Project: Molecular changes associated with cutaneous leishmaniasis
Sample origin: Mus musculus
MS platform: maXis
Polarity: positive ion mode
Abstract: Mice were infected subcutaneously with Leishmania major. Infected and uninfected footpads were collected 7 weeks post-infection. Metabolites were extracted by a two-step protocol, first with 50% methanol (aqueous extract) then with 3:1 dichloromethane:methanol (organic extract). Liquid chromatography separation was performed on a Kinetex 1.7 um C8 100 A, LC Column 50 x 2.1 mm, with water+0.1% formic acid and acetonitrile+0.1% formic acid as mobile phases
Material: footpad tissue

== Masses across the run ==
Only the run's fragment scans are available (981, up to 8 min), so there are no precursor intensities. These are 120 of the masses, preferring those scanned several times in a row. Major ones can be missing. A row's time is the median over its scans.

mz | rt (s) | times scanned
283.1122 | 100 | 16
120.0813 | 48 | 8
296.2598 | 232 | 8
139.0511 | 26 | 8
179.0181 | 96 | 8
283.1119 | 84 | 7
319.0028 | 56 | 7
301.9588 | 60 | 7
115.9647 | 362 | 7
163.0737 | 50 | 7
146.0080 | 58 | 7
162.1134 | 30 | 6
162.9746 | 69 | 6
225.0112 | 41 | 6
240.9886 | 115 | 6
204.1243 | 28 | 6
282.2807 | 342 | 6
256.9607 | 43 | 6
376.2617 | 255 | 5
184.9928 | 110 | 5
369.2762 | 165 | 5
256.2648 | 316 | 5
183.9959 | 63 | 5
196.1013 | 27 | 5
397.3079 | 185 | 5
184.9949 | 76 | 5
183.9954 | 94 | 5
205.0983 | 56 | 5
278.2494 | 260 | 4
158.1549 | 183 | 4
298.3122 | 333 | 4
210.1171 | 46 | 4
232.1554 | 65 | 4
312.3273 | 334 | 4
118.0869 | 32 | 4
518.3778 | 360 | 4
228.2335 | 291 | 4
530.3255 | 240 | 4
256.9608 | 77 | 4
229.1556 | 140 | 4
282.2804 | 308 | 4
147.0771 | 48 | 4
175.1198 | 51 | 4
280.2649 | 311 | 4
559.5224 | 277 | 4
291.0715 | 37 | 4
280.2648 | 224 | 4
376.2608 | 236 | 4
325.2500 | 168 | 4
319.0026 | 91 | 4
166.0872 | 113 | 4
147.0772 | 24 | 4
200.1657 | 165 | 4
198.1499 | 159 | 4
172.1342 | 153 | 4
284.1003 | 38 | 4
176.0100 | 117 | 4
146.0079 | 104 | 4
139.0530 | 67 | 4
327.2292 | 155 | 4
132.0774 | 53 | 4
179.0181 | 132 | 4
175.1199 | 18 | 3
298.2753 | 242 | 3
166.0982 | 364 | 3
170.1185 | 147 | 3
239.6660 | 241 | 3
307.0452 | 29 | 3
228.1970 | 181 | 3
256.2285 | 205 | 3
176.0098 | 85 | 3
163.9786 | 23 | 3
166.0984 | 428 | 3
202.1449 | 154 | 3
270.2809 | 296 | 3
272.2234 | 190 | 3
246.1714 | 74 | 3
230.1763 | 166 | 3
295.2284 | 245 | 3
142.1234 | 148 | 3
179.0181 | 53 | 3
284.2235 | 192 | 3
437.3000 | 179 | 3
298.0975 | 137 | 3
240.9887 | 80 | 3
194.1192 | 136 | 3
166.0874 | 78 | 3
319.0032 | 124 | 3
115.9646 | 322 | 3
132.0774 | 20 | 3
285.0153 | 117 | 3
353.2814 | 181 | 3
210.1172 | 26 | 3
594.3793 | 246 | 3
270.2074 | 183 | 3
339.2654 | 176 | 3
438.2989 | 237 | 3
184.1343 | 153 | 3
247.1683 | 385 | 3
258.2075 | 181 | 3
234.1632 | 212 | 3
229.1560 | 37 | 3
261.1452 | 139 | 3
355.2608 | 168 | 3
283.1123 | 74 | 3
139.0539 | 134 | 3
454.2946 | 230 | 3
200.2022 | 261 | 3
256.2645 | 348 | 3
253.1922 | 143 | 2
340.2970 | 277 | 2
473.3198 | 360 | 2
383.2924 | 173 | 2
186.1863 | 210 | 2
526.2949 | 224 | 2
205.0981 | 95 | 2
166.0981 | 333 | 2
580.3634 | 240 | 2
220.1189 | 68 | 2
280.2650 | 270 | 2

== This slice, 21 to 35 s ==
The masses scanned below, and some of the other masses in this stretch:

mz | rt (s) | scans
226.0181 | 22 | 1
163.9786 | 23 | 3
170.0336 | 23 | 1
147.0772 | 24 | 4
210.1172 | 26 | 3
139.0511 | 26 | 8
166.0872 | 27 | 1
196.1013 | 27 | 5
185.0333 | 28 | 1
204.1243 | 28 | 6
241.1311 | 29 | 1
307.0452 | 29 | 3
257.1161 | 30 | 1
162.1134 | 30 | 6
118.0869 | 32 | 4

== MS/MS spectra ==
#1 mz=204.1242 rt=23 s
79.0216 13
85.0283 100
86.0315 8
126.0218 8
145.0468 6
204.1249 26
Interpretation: Ion formula C9H18NO4+; adduct and structure open. Confidence 1.00.
Peaks:
- 85.0283 C4H5O2+
- 204.1249 precursor

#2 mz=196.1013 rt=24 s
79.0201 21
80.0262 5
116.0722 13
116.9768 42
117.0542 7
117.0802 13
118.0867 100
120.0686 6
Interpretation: Tentative composition C7H18NO3S+. This scan alone may not settle the call. Confidence 0.68.
Peaks:
- 79.0201 C2H7OS+
- 116.0722 C5H10NO2+
- 117.0542 C5H9O3+
- 118.0867 C5H12NO2+ loss of C2H6OS

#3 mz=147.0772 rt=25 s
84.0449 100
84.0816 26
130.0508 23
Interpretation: Level 2: Glutamine | C5H10N2O3 | [M+H]+ | N=C(O)CCC(N)C(=O)O Stereochemistry is not determined. Class: Organic acids and derivatives > Carboxylic acids and derivatives.
Peaks:
- 84.0449 C4H6NO+ loss of CH5NO2
- 130.0508 C5H8NO3+ loss of NH3

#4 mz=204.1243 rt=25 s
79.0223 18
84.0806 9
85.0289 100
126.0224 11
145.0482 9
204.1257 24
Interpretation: Ion formula C9H18NO4+; adduct and structure open. Confidence 1.00.
Peaks:
- 84.0806 C5H10N+
- 85.0289 C4H5O2+
- 145.0482 C6H9O4+ loss of C3H9N
- 204.1257 precursor

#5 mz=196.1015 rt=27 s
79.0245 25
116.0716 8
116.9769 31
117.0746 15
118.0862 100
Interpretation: Tentative composition C7H18NO3S+. This scan alone may not settle the call. Confidence 0.69.
Peaks:
- 116.0716 C5H10NO2+
- 117.0746 C6H13S+ loss of CH5NO3
- 118.0862 C5H12NO2+ loss of C2H6OS

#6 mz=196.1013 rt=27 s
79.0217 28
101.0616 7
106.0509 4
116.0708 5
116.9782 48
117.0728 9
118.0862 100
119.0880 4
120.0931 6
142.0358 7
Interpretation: Tentative composition C7H18NO3S+. This scan alone may not settle the call. Confidence 0.70.
Peaks:
- 79.0217 C2H7OS+
- 101.0616 C5H9O2+
- 106.0509 C3H8NO3+ loss of C4H10S
- 116.0708 C5H10NO2+
- 117.0728 C6H13S+ loss of CH5NO3
- 118.0862 C5H12NO2+ loss of C2H6OS

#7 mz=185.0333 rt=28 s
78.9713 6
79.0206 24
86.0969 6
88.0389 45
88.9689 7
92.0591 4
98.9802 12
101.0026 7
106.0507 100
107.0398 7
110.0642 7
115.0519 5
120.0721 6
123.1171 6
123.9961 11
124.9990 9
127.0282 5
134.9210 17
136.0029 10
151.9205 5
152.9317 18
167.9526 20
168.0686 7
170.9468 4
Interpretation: Appears at about the same time as scan 3, and together they fit one molecule, C5H10N2O3, as [M+H]+ there and [M+K]+ here. That would make the ion C5H10KN2O3+.
Peaks:
- 88.0389 C3H6NO2+ loss of C2H4KNO
- 106.0507 C3H8NO3+ loss of C2H2KN
- 115.0519 C4H7N2O2+ loss of CH3KO
- 124.9990 C4H6KO2+ loss of CH4N2O
- 127.0282 C3H8KN2O+ loss of C2H2O2

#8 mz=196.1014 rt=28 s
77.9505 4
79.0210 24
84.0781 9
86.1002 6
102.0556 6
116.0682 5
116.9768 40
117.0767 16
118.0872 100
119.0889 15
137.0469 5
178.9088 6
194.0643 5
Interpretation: Tentative composition C7H18NO3S+. This scan alone may not settle the call. Confidence 0.70.
Peaks:
- 79.0210 C2H7OS+
- 102.0556 C4H8NO2+
- 118.0872 C5H12NO2+ loss of C2H6OS

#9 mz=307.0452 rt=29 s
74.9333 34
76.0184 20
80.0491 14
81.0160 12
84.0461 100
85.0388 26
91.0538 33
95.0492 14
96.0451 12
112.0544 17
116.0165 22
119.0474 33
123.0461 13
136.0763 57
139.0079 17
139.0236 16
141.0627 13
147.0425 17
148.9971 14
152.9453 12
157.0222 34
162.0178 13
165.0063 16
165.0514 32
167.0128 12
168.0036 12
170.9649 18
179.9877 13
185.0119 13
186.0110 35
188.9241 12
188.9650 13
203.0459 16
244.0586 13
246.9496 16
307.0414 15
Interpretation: Fragments with one fitting formula: 85.0388 C3H5N2O+, 84.0461 C4H6NO+.

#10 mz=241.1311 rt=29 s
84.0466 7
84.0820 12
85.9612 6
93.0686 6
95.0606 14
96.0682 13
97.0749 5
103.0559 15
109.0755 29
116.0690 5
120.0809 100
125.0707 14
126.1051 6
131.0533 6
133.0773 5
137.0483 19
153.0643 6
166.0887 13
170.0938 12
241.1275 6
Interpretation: [M+H]+ of C10H16N4O3; best candidate, uncertain: Anserine, Cn1cncc1CC(NC(=O)CCN)C(=O)O. This scan alone may not settle the call. Confidence 0.68.
Possible structures for C10H16N4O3 [M+H]+ (probability):
- 0.68 Anserine, Cn1cncc1CC(NC(=O)CCN)C(=O)O
- 0.05 CC(N)C(=O)NC(Cc1cncn1C)C(=O)O
- 0.27 other
Peaks:
- 84.0820 C5H10N+
- 93.0686 C7H9+
- 95.0606 C5H7N2+
- 97.0749 C5H9N2+
- 103.0559 C8H7+
- 109.0755 C6H9N2+
- 120.0809 C8H10N+
- 125.0707 C6H9N2O+
- 133.0773 C8H9N2+
- 153.0643 C7H9N2O2+ loss of C3H8N2O
- 170.0938 C7H12N3O2+ loss of C3H5NO
- 241.1275 precursor

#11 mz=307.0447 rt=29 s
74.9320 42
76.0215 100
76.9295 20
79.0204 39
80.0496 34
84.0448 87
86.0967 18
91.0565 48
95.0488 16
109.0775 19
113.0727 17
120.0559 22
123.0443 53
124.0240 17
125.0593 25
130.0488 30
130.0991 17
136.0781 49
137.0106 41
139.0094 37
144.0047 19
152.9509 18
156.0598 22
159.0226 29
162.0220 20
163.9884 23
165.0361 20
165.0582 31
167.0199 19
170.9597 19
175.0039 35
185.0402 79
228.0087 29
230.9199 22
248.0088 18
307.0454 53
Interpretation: Neutral losses: C5H8O4 to 175.0039. Fragments with one fitting formula: 113.0727 C5H9N2O+, 86.0967 C5H12N+.

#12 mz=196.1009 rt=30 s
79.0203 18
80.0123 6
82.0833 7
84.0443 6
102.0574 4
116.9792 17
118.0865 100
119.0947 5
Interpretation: Tentative composition C7H18NO3S+. Confidence 0.71.
Peaks:
- 79.0203 C2H7OS+
- 84.0443 C4H6NO+
- 118.0865 C5H12NO2+ loss of C2H6OS

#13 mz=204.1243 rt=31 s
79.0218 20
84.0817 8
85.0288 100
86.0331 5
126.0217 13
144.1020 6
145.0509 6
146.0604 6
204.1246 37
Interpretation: Ion formula C9H18NO4+; adduct and structure open. Confidence 1.00.
Peaks:
- 84.0817 C5H10N+
- 85.0288 C4H5O2+
- 144.1020 C7H14NO2+ loss of C2H4O2
- 145.0509 C6H9O4+ loss of C3H9N
- 204.1246 precursor

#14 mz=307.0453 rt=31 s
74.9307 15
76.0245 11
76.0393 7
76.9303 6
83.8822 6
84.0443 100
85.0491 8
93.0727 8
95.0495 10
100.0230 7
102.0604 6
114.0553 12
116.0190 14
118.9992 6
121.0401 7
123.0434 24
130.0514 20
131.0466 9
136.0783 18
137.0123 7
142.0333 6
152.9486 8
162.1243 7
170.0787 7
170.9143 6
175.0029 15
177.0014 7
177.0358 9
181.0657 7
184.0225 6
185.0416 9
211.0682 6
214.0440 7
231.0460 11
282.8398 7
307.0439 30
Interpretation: Neutral losses: C5H8O4 to 175.0029. Fragments with one fitting formula: 76.0393 C2H6NO2+.

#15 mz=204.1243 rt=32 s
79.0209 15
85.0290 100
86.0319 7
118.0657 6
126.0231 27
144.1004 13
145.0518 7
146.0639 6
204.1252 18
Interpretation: Ion formula C9H18NO4+; adduct and structure open. Confidence 1.00.
Peaks:
- 85.0290 C4H5O2+
- 118.0657 C8H8N+
- 144.1004 C7H14NO2+ loss of C2H4O2
- 204.1252 precursor

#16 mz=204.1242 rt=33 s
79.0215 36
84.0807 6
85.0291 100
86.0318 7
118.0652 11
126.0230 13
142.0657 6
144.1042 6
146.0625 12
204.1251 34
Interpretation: Ion formula C9H18NO4+; adduct and structure open. Confidence 1.00.
Peaks:
- 84.0807 C5H10N+
- 85.0291 C4H5O2+
- 118.0652 C8H8N+
- 204.1251 precursor

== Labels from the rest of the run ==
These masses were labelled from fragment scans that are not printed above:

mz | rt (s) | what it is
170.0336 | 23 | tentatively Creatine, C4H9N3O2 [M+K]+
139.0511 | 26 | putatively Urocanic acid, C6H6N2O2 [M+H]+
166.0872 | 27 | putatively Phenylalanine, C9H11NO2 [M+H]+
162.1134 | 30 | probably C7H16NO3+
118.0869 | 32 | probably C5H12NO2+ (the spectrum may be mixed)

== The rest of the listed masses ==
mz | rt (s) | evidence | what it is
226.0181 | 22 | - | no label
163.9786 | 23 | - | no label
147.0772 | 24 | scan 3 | putatively Glutamine, C5H10N2O3 [M+H]+
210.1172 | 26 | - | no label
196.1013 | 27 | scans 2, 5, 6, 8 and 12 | tentatively C7H18NO3S+
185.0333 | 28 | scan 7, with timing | probably [M+K]+ of the molecule that gives 147.0772 (putatively Glutamine)
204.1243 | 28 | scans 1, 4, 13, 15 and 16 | C9H18NO4+
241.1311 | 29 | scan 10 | tentatively Anserine, C10H16N4O3 [M+H]+
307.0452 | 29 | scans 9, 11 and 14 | no label
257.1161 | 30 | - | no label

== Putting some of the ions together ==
- At 24 s, 2 masses probably come from one molecule, putatively Glutamine (C5H10N2O3): 147.0772 [M+H]+ and 185.0333 [M+K]+.